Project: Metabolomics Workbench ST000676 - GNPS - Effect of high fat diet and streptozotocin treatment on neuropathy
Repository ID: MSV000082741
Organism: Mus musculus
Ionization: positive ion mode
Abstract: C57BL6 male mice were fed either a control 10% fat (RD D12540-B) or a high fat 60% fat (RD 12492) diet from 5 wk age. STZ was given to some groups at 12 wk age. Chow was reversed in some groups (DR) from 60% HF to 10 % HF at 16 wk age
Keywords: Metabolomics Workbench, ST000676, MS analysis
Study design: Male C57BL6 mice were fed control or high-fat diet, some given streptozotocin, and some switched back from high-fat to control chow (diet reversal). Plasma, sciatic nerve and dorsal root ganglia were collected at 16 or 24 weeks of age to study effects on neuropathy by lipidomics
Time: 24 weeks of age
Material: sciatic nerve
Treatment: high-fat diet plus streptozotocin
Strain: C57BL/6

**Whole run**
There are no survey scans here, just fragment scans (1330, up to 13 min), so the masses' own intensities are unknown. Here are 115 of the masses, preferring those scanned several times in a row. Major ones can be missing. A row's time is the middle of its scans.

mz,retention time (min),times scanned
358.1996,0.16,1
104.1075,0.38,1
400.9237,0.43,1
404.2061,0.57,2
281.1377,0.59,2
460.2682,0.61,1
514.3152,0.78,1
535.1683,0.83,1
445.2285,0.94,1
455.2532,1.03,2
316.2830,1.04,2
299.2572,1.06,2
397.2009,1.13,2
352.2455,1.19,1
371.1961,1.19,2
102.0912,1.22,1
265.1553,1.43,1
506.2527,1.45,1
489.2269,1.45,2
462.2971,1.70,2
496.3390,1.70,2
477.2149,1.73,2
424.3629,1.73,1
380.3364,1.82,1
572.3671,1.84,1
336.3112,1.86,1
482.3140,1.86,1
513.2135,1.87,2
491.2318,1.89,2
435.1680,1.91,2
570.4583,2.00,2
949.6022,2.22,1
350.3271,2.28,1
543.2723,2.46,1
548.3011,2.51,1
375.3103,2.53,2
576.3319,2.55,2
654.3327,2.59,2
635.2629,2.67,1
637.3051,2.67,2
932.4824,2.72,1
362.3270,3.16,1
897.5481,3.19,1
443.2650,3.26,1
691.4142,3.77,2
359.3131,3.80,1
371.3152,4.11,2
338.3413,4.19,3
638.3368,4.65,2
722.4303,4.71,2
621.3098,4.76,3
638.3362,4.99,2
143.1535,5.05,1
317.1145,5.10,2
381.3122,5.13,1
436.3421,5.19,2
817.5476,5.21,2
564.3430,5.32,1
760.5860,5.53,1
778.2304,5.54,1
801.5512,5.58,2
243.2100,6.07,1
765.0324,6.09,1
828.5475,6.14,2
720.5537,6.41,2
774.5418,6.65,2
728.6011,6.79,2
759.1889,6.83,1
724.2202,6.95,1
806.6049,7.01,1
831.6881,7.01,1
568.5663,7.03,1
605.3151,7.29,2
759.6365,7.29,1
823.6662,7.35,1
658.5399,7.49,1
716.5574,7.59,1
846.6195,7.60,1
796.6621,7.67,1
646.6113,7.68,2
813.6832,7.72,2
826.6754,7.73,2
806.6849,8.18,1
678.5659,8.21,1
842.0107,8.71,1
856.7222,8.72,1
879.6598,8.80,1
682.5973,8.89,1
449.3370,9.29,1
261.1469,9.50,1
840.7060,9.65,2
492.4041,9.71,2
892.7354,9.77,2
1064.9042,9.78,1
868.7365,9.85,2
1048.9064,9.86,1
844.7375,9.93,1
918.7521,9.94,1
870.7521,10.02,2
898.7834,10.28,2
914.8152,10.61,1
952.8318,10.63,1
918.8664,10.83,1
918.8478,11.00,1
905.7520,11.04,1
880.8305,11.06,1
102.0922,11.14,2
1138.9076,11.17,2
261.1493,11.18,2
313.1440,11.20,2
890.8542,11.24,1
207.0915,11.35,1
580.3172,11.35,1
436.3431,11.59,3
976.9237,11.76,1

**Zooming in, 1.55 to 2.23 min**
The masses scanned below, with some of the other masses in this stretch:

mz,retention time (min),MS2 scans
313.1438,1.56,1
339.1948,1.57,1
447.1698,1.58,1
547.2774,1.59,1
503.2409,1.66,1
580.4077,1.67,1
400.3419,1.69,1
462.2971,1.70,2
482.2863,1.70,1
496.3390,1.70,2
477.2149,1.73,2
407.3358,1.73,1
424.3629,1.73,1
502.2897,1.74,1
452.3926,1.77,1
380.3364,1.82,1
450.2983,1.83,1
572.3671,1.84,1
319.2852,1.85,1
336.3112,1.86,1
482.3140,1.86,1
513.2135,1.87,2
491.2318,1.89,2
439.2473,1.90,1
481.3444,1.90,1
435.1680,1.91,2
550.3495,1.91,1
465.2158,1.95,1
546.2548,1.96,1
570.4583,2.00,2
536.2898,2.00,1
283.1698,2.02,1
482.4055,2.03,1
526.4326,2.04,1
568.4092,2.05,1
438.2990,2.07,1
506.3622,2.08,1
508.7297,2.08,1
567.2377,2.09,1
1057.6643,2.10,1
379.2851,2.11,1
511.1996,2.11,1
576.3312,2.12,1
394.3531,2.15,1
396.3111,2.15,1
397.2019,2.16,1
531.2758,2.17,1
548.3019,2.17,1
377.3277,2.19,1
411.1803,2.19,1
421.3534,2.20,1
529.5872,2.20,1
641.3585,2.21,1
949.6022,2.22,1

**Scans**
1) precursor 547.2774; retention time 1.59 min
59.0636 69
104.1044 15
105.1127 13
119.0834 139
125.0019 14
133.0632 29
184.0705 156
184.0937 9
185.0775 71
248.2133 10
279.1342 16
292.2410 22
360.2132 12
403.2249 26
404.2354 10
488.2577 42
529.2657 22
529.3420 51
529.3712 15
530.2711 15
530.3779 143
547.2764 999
Precursor loses H2O to 529.2657. Fragments with one fitting formula: 105.1127 C3H13N4+.

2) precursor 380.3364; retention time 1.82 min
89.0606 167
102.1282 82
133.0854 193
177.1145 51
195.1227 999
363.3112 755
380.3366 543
Likely 3,6,9,12-Tetraoxatetracosan-1-ol, CCCCCCCCCCCCOCCOCCOCCOCCO or a close isomer (C20H42O5, [M+NH4]+).
Peaks: 380.3366: C20H46NO5+ precursor; 363.3112: C20H43O5+ (loss of NH3); 195.1227: C8H19O5+ (loss of C12H27N)

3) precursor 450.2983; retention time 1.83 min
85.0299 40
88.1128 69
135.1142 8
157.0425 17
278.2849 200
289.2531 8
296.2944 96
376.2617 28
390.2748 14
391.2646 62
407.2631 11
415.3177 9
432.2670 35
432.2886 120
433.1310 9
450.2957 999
Tentative composition C22H45NO6P+.
Peaks: 450.2957: C22H45NO6P+ precursor; 432.2886: C22H43NO5P+ (loss of H2O); 390.2748: C20H41NO4P+ (loss of C2H4O2); 376.2617: C19H39NO4P+ (loss of C3H6O2); 296.2944: C19H38NO+ (loss of C3H7O5P); 289.2531: C20H33O+; 278.2849: C19H36N+ (loss of C3H9O6P); 88.1128: C5H14N+

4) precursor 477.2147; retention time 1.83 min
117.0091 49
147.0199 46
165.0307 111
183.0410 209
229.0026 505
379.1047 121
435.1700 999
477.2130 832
Tentative composition C22H39O7P2+.
Peaks: 477.2130: C22H39O7P2+ precursor; 435.1700: C19H33O7P2+ (loss of C3H6); 379.1047: C15H25O7P2+ (loss of C7H14); 229.0026: C5H11O6P2+; 165.0307: C5H10O4P+; 147.0199: C5H8O3P+

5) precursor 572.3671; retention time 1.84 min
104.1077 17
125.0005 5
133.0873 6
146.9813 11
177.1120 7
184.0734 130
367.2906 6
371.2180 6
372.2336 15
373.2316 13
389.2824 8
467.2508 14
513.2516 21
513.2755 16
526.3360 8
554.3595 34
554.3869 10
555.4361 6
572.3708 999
A weak lead: LPC 22:4, C30H54NO7P, [M+H]+. This scan alone may not settle the call.
Peaks: 572.3708: C30H55NO7P+ precursor; 554.3595: C30H53NO6P+ (loss of H2O); 371.2180: C16H36O7P+; 184.0734: C5H15NO4P+; 125.0005: C2H6O4P+; 104.1077: C5H14NO+

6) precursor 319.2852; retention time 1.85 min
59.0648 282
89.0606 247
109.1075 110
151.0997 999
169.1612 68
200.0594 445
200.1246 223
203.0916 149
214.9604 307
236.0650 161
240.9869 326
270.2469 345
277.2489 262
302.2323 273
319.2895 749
Tentative composition C18H39O4+. This scan alone may not settle the call.

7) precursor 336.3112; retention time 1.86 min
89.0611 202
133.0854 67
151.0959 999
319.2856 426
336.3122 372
Likely Triethylene Glycol Monododecyl Ether, CCCCCCCCCCCCOCCOCCOCCO or a close isomer (C18H38O4, [M+NH4]+).
Peaks: 336.3122: C18H42NO4+ precursor; 319.2856: C18H39O4+ (loss of NH3); 151.0959: C6H15O4+ (loss of C12H27N)

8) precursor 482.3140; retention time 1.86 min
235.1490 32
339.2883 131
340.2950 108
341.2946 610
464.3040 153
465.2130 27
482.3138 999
The ion is C23H47NO7P+. Class: Glycerophospholipids. The selected precursor is its M+2 isotope peak.

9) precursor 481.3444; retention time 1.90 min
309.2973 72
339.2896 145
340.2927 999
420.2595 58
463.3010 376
Tentative composition C24H51NO6P+. The selected precursor is its M+1 isotope peak.

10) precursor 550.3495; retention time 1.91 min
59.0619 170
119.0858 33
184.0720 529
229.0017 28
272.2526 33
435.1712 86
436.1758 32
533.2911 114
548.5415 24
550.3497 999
Tentative composition C27H53NO8P+. This scan alone may not settle the call.
Peaks: 550.3497: C27H53NO8P+ precursor; 119.0858: C9H11+

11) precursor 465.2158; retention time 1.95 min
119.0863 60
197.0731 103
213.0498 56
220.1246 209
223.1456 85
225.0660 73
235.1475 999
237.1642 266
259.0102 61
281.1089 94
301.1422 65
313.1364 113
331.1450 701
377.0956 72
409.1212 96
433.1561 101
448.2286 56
Fragments with one fitting formula: 119.0863 C9H11+. Candidate ion formulas, none certain: C22H33N4O5S+, score 0.10.

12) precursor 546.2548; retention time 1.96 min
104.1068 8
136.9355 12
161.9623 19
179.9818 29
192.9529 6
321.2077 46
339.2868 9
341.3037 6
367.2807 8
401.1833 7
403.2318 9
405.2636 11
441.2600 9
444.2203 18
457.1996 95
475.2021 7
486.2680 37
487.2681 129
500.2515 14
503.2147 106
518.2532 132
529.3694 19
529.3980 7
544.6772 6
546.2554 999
Precursor loses CH2O2 to 500.2515. Fragments with one fitting formula: 104.1068 C5H14NO+.

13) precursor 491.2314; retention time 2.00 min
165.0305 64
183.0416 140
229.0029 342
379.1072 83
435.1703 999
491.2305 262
Tentative composition C23H41O7P2+. Class: Benzene and substituted derivatives.
Peaks: 491.2305: C23H41O7P2+ precursor; 435.1703: C19H33O7P2+ (loss of C4H8); 379.1072: C15H25O7P2+ (loss of C8H16); 229.0029: C5H11O6P2+; 165.0305: C5H10O4P+

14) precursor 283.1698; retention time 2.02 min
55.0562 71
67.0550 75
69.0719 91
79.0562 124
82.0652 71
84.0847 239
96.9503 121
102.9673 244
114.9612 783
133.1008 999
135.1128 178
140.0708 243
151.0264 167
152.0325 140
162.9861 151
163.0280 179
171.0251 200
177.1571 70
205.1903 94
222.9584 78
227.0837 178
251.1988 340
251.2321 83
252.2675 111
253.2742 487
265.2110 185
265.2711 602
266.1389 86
Tentative composition C19H23O2+. This scan alone may not settle the call.

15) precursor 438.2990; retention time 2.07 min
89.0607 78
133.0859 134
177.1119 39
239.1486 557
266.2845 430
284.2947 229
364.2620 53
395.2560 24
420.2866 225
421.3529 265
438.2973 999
Tentative composition C21H45NO6P+.
Peaks: 438.2973: C21H45NO6P+ precursor; 420.2866: C21H43NO5P+ (loss of H2O); 395.2560: C19H40O6P+ (loss of C2H5N); 364.2620: C18H39NO4P+ (loss of C3H6O2); 284.2947: C18H38NO+ (loss of C3H7O5P); 266.2845: C18H36N+ (loss of C3H9O6P)

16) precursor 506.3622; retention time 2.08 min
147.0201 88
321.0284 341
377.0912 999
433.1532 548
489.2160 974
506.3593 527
Tentative composition C26H53NO6P+. Some main peaks are unassigned, so the spectrum may be mixed.

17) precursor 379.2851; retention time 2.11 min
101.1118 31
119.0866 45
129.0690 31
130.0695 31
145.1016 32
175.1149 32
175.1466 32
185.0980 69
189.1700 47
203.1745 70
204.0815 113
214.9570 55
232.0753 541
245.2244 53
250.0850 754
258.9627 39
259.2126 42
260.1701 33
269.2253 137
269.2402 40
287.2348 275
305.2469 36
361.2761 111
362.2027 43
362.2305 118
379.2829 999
Tentative composition C23H39O4+. This scan alone may not settle the call.

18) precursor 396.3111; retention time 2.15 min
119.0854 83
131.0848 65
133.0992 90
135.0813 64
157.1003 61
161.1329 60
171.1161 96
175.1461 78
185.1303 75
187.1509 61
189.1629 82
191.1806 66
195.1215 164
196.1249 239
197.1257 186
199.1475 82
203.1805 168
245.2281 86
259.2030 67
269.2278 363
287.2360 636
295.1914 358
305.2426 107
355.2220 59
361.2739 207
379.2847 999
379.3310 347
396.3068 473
A weak lead: MG 20:4, C23H38O4, [M+NH4]+.
Peaks: 396.3068: C23H42NO4+ precursor; 379.2847: C23H39O4+ (loss of NH3); 361.2739: C23H37O3+ (loss of H2O + NH3); 295.1914: C17H27O4+ (loss of C6H15N); 287.2360: C20H31O+; 199.1475: C15H19+; 196.1249: C15H16+•; 189.1629: C14H21+; 171.1161: C13H15+; 161.1329: C12H17+; 157.1003: C12H13+; 135.0813: C9H11O+; 131.0848: C10H11+; 119.0854: C9H11+

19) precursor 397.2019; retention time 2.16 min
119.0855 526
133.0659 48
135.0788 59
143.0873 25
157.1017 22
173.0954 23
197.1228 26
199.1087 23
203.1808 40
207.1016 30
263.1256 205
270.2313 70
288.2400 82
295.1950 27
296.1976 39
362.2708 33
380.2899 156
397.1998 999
Tentative composition C24H29O5+. This scan alone may not settle the call.

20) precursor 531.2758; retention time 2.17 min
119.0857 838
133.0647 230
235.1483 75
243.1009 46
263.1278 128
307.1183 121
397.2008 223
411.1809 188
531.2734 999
Tentative composition C33H39O6+. Another ion of the same compound would help confirm this.
Peaks: 531.2734: C33H39O6+ precursor; 411.1809: C24H27O6+ (loss of C9H12); 397.2008: C24H29O5+ (loss of C9H10O); 307.1183: C16H19O6+; 263.1278: C15H19O4+; 243.1009: C15H15O3+; 235.1483: C18H19+; 133.0647: C9H9O+; 119.0857: C9H11+

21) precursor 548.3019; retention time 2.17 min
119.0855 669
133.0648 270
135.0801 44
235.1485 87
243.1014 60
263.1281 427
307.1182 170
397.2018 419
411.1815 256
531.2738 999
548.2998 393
C33H42NO6+; most likely C33H38O6 as [M+NH4]+. No structure assigned.
Peaks: 548.2998: C33H42NO6+ precursor; 531.2738: C33H39O6+ (loss of NH3); 411.1815: C24H27O6+ (loss of C9H15N); 397.2018: C24H29O5+ (loss of C9H13NO); 307.1182: C16H19O6+; 263.1281: C15H19O4+; 243.1014: C15H15O3+; 235.1485: C18H19+; 135.0801: C9H11O+; 133.0648: C9H9O+; 119.0855: C9H11+

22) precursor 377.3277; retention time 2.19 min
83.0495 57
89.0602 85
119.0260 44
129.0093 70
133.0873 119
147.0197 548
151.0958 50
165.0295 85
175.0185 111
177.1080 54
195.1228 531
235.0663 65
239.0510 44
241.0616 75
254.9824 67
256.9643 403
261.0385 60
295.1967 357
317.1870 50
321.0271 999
Tentative composition C21H45O5+.

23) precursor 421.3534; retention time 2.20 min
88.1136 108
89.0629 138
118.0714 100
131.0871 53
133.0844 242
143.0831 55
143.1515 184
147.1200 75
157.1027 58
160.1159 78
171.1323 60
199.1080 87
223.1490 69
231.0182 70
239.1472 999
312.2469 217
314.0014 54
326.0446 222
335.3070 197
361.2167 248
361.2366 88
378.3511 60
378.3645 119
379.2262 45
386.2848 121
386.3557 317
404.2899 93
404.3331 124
Tentative composition C23H49O6+. This scan alone may not settle the call.

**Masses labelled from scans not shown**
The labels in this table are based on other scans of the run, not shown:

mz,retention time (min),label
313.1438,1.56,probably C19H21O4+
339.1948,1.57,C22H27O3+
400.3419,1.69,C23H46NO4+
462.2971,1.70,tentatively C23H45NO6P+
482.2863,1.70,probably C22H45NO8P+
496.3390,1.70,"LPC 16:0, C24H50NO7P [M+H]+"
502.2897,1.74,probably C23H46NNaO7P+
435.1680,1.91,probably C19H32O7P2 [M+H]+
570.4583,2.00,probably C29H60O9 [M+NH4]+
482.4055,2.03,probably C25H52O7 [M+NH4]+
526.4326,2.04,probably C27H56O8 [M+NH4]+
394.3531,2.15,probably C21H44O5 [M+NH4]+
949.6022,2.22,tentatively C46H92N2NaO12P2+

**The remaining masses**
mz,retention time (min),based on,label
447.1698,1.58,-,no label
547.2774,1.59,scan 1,no label
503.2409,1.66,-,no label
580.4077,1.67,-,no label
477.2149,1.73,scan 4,tentatively C22H39O7P2+
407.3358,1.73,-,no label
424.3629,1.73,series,"probably an ethoxylated polymer, one of a series with steps of C2H4O"
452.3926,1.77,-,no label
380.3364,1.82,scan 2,"likely 3,6,9,12-Tetraoxatetracosan-1-ol or an isomer, C20H42O5 [M+NH4]+, usually a lab contaminant"
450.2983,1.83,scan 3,tentatively C22H45NO6P+
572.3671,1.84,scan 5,"tentatively LPC 22:4, C30H54NO7P [M+H]+"
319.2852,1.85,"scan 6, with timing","probably [M+H]+ of the molecule that gives 336.3112 (likely Triethylene Glycol Monododecyl Ether or an isomer), usually a lab contaminant"
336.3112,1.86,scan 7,"likely Triethylene Glycol Monododecyl Ether or an isomer, C18H38O4 [M+NH4]+, usually a lab contaminant"
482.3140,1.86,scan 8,perhaps an isotope peak of C23H47NO7P+
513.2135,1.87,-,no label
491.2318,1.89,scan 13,tentatively C23H41O7P2+
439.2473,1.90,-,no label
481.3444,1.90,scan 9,perhaps an isotope peak of C24H51NO6P+
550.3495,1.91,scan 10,tentatively C27H53NO8P+
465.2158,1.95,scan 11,no label
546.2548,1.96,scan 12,no label
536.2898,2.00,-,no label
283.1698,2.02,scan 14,tentatively C19H23O2+
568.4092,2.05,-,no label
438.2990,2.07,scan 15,tentatively C21H45NO6P+
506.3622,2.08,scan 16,tentatively C26H53NO6P+ (the spectrum may be mixed)
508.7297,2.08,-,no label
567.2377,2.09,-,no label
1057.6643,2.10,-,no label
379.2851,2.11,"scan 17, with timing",probably [M+H]+ of the molecule that gives 396.3111 (tentatively MG 20:4)
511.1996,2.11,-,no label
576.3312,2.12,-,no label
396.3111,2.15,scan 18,"tentatively MG 20:4, C23H38O4 [M+NH4]+"
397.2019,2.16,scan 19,tentatively C24H29O5+
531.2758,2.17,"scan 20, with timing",probably [M+H]+ of the molecule that gives 548.3019 (C33H38O6)
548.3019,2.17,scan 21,probably C33H38O6 [M+NH4]+
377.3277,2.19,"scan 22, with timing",probably [M+H]+ of the molecule that gives 394.3531 (C21H44O5)
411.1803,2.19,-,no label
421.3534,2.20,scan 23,tentatively C23H49O6+
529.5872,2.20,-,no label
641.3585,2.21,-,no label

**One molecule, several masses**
- At 1.86 min, 2 masses probably come from one molecule, likely Triethylene Glycol Monododecyl Ether or an isomer (C18H38O4), usually a lab contaminant: 336.3112 [M+NH4]+ and 319.2852 [M+H]+.
- At 2.15 min, 2 masses probably come from one molecule, C21H44O5: 394.3531 [M+NH4]+ and 377.3277 [M+H]+.
- At 2.15 min, 2 masses probably come from one molecule, tentatively MG 20:4 (C23H38O4): 396.3111 [M+NH4]+ and 379.2851 [M+H]+.
- At 2.17 min, 2 masses probably come from one molecule, C33H38O6: 548.3019 [M+NH4]+ and 531.2758 [M+H]+.